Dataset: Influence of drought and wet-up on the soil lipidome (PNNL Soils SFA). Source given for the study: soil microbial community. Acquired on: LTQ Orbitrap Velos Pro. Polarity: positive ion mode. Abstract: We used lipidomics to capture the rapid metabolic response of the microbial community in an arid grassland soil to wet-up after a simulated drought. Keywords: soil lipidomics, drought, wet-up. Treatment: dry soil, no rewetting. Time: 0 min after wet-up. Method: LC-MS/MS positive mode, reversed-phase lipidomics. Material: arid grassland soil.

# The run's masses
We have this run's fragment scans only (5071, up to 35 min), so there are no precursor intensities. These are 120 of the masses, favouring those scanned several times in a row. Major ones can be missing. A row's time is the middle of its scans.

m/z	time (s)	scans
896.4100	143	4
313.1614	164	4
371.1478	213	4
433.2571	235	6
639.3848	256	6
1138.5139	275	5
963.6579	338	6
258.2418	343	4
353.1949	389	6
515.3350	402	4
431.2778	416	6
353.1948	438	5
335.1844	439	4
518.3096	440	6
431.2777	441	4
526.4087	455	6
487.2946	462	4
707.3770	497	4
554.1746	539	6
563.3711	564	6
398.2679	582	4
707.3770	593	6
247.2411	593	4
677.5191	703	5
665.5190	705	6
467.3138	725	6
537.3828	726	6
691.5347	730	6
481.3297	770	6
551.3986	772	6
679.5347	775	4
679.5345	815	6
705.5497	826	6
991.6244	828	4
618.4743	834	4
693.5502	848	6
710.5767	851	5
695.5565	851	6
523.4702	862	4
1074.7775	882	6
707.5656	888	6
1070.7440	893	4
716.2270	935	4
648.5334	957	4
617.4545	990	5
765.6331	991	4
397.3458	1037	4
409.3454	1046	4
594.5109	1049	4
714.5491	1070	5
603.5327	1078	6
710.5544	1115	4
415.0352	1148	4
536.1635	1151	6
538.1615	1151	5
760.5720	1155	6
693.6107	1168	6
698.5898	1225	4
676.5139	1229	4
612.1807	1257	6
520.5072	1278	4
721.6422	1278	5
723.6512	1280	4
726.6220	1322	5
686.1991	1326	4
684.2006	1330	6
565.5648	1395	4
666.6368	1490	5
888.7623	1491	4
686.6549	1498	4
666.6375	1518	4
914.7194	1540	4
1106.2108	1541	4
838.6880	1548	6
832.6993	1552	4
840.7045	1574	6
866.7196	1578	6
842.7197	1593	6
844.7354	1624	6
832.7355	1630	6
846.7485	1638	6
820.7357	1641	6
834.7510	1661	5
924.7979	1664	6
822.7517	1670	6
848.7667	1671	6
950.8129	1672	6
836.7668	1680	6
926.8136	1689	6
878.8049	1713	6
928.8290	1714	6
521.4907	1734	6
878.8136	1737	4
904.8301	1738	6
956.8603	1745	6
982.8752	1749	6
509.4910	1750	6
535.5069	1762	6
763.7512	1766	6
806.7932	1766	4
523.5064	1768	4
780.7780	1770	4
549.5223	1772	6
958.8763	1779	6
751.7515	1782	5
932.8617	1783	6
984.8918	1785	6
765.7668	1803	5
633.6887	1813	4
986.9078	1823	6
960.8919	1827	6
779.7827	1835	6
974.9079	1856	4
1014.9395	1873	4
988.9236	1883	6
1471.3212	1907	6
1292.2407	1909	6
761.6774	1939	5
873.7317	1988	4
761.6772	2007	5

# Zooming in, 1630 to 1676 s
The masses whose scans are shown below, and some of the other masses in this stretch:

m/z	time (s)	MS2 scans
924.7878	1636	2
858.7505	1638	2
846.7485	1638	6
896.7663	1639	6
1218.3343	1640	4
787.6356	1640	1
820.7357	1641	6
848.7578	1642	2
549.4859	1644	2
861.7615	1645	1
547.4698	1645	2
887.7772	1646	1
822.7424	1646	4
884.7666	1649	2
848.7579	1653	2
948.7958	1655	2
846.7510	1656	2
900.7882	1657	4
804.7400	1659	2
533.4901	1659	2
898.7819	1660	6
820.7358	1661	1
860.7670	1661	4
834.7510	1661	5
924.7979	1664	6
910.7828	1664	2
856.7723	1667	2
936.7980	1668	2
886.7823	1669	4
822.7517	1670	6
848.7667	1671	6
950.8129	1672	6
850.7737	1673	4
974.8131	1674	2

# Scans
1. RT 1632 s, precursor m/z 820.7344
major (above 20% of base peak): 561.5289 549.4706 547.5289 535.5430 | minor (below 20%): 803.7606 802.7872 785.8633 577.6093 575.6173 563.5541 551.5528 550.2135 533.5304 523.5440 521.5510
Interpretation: Ion formula probably C51H98NO6+. This scan alone may not settle the call. (p = 0.78).
Assigned peaks: 535.5430: C36H71O2+; 549.4706: C34H63NO4+•

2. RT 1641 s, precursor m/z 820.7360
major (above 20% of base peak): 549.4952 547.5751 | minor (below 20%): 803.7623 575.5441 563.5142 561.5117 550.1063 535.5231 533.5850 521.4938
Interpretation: Composition C51H98NO6+; not identified further. This scan alone may not settle the call.

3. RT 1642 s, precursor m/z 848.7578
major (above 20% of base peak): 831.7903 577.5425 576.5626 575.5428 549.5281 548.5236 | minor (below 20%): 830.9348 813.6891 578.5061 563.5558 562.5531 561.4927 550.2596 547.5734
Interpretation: Ion formula probably C53H100NO6+. What was isolated is the M+2 isotope of that ion.

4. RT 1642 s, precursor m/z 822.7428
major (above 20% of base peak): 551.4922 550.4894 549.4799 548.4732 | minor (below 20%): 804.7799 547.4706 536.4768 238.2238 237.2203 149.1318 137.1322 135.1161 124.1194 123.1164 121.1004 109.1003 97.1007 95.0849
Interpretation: Ion formula probably C51H98NO6+. What was isolated is the M+2 isotope of that ion.

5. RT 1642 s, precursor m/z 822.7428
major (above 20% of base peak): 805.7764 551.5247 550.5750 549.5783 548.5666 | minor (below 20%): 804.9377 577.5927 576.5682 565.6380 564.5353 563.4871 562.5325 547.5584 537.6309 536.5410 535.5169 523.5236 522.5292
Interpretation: Ion formula probably C51H98NO6+. What was isolated is the M+2 isotope of that ion.

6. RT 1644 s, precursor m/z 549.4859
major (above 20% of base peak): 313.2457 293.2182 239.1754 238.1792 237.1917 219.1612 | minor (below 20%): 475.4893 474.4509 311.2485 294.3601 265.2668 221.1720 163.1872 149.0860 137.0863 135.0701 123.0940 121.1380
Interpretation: Composition C35H65O4+; not identified further. This scan alone may not settle the call.

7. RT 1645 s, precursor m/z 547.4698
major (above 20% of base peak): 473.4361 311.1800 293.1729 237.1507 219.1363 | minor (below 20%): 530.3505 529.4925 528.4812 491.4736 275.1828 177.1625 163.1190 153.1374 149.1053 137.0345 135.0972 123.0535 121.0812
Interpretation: Composition C35H63O4+; not identified further. This scan alone may not settle the call.

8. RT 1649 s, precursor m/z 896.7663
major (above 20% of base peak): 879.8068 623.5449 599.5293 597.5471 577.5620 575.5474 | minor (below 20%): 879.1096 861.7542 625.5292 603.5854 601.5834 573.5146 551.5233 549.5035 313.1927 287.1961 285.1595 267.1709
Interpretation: Ion formula probably C57H102NO6+.

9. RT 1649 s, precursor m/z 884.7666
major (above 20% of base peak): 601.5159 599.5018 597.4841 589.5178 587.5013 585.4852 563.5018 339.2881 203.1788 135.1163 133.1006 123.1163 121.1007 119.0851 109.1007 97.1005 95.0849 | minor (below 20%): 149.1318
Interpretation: Lipid: TG 53:5 (C56H98O6, [M+NH4]+). Sum composition; the individual chains are not resolved.
Assigned peaks: 95.0849: C7H11+; 97.1005: C7H13+; 109.1007: C8H13+; 119.0851: C9H11+; 121.1007: C9H13+; 123.1163: C9H15+; 133.1006: C10H13+; 135.1163: C10H15+; 149.1318: C11H17+; 203.1788: C15H23+; 339.2881: C21H39O3+; 563.5018: C36H67O4+; 585.4852: C38H65O4+; 587.5013: C38H67O4+; 589.5178: C38H69O4+; 597.4841: C39H65O4+; 599.5018: C39H67O4+; 601.5159: C39H69O4+

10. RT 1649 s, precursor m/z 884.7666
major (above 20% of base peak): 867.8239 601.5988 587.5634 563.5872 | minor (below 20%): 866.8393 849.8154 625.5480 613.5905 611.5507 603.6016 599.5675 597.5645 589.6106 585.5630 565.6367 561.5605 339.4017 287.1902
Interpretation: Ion formula probably C56H102NO6+.

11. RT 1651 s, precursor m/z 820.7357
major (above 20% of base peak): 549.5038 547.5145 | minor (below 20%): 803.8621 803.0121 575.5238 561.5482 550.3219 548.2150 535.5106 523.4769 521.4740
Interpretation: Ion formula probably C51H98NO6+. This scan alone may not settle the call.

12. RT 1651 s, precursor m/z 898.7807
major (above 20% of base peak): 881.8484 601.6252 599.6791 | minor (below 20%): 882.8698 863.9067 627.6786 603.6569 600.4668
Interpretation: Composition C57H104NO6+; not identified further. This scan alone may not settle the call.

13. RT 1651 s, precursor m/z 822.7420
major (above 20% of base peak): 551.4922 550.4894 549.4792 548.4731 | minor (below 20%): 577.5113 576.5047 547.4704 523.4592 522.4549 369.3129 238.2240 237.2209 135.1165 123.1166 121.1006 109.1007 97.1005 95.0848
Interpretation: Ion formula probably C51H98NO6+. What was isolated is the M+2 isotope of that ion.

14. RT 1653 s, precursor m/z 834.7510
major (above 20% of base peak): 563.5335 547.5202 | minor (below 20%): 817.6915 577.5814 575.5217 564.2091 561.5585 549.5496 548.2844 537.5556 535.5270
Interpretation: Ion formula probably C52H100NO6+. Some main peaks are unassigned, so the spectrum may be mixed.

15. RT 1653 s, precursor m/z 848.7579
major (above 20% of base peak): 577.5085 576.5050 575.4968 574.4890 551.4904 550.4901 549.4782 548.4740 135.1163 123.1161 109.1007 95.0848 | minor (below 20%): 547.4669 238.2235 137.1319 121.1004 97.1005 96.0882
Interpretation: Ion formula probably C53H100NO6+. What was isolated is the M+2 isotope of that ion.

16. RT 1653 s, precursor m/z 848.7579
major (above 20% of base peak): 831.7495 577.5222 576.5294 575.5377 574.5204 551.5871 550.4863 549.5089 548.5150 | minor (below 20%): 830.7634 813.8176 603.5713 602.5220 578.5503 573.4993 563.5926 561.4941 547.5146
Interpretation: Ion formula probably C53H100NO6+. What was isolated is the M+2 isotope of that ion.

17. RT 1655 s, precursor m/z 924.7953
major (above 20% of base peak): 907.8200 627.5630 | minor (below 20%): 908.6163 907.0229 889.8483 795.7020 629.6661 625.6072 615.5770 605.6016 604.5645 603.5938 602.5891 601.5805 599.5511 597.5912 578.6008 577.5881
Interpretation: Composition C59H106NO6+; not identified further. This scan alone may not settle the call. Some main peaks are unassigned, so the spectrum may be mixed.

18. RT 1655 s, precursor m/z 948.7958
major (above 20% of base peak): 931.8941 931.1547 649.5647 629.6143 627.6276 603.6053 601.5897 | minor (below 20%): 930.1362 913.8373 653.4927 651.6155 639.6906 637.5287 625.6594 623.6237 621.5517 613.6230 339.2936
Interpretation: Ion formula probably C61H106NO6+. (p = 0.64). Class: Glycerolipids.
Assigned peaks: 601.5897: C41H77O2+; 603.6053: C41H79O2+; 625.6594: C45H85+; 627.6276: C40H83O4+; 649.5647: C40H75NO5+•

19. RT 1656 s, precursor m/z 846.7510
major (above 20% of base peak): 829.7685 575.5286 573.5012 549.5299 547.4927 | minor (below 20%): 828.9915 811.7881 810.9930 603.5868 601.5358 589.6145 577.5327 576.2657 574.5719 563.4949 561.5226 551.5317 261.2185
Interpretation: Ion formula probably C53H100NO6+.

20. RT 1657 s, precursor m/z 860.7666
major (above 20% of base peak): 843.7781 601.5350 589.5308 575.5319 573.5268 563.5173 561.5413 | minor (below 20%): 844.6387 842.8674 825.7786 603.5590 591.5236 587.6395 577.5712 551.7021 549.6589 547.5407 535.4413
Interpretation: Ion formula probably C54H102NO6+.

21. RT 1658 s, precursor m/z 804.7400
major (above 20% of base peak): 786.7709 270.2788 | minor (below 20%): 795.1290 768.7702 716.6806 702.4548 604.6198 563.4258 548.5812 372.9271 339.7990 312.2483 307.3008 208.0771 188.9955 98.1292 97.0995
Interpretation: Ion formula probably C51H98NO5+. Another ion of the same compound would help confirm this.

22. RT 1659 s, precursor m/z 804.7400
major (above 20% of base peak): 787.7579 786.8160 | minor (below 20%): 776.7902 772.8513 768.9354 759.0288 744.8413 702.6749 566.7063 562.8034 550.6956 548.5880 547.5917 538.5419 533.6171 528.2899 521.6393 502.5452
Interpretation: Ion formula probably C51H98NO5+. Another ion of the same compound would help confirm this.

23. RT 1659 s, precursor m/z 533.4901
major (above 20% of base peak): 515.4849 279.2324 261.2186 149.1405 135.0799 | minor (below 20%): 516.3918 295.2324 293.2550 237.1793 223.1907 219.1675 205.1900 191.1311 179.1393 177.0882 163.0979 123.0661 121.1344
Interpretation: Ion formula probably C35H65O3+. This scan alone may not settle the call.

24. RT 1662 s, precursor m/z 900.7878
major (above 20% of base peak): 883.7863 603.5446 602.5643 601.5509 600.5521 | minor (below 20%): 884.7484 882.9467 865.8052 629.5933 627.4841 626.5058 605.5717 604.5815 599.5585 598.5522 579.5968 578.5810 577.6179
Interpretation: Ion formula probably C57H104NO6+. What was isolated is the M+2 isotope of that ion.

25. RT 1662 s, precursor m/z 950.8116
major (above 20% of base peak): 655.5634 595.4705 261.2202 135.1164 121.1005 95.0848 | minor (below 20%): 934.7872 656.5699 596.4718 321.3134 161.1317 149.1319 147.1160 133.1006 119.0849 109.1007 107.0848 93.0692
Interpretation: triacylglycerol; TG 58:7; C61H104O6; [M+NH4]+.
Assigned peaks: 93.0692: C7H9+; 95.0848: C7H11+; 107.0848: C8H11+; 109.1007: C8H13+; 119.0849: C9H11+; 121.1005: C9H13+; 133.1006: C10H13+; 135.1164: C10H15+; 147.1160: C11H15+; 149.1319: C11H17+; 161.1317: C12H17+; 261.2202: C18H29O+; 321.3134: C22H41O+; 595.4705: C39H63O4+; 655.5634: C43H75O4+; 656.5699: C43H76O4+•; 934.7872: C60H104NO6+ (loss of CH4)

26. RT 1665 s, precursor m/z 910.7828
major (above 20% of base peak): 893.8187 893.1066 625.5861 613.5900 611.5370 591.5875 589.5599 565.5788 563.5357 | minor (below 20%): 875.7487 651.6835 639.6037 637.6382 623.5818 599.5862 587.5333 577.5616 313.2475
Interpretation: Ion formula probably C58H104NO6+.

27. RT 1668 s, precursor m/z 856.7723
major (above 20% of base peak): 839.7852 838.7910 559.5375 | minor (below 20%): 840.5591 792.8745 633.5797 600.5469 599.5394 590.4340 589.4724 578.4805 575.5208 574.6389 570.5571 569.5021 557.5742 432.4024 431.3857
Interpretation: Ion formula probably C55H102NO5+. This scan alone may not settle the call.

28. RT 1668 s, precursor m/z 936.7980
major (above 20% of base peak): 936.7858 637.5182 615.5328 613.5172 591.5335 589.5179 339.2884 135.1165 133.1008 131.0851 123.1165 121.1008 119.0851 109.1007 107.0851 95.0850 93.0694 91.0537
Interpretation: Composition C60H106NO6+; not identified further. (p = 1.00). Class: Glycerolipids.
Assigned peaks: 91.0537: C7H7+; 93.0694: C7H9+; 95.0850: C7H11+; 107.0851: C8H11+; 109.1007: C8H13+; 119.0851: C9H11+; 121.1008: C9H13+; 123.1165: C9H15+; 131.0851: C10H11+; 133.1008: C10H13+; 135.1165: C10H15+; 339.2884: C21H39O3+; 589.5179: C38H69O4+; 591.5335: C38H71O4+; 613.5172: C40H69O4+; 615.5328: C40H71O4+; 637.5182: C42H69O4+

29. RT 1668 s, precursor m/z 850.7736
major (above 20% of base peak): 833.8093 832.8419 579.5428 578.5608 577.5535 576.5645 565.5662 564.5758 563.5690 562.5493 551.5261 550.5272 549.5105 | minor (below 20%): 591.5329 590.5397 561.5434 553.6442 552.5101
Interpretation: Composition C53H102NO6+; not identified further. What was isolated is the M+2 isotope of that ion.

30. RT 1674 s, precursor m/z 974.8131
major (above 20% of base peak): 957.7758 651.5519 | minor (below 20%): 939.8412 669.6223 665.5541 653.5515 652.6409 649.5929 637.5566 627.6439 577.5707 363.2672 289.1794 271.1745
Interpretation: Ion formula probably C63H108NO6+.
Assigned peaks: 363.2672: C26H35O+; 651.5519: C40H75O6+

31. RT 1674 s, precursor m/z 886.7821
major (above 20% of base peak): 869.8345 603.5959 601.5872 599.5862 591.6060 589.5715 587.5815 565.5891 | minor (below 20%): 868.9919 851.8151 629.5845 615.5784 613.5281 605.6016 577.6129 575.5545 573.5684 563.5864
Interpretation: Ion formula probably C56H104NO6+.

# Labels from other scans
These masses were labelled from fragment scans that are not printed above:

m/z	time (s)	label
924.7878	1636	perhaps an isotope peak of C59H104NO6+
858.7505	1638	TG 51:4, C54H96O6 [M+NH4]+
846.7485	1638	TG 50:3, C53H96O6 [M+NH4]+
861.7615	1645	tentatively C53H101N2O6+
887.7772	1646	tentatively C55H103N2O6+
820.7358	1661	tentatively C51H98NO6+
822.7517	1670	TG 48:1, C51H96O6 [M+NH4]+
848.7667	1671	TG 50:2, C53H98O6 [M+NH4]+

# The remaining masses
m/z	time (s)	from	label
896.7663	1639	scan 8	tentatively C57H102NO6+
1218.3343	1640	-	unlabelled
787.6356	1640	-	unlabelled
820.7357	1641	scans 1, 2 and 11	tentatively C51H98NO6+
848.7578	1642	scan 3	perhaps an isotope peak of C53H100NO6+
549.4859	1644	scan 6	probably C35H65O4+
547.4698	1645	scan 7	probably C35H63O4+
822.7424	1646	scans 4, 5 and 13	perhaps an isotope peak of C51H98NO6+
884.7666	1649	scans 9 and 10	TG 53:5, C56H98O6 [M+NH4]+
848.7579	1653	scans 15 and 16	perhaps an isotope peak of C53H100NO6+
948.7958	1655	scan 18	tentatively C61H106NO6+
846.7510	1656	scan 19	tentatively C53H100NO6+
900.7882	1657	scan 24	perhaps an isotope peak of C57H104NO6+
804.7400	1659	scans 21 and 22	tentatively C51H98NO5+
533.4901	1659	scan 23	tentatively C35H65O3+
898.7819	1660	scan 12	probably C57H104NO6+
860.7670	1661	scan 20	tentatively C54H102NO6+
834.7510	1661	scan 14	tentatively C52H100NO6+ (the spectrum may be mixed)
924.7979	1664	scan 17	probably C59H106NO6+ (the spectrum may be mixed)
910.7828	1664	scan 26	tentatively C58H104NO6+
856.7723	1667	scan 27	tentatively C55H102NO5+
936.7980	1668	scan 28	C60H106NO6+
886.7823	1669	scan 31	tentatively C56H104NO6+
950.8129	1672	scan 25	TG 58:7, C61H104O6 [M+NH4]+
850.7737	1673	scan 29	perhaps an isotope peak of C53H102NO6+
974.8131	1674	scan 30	tentatively C63H108NO6+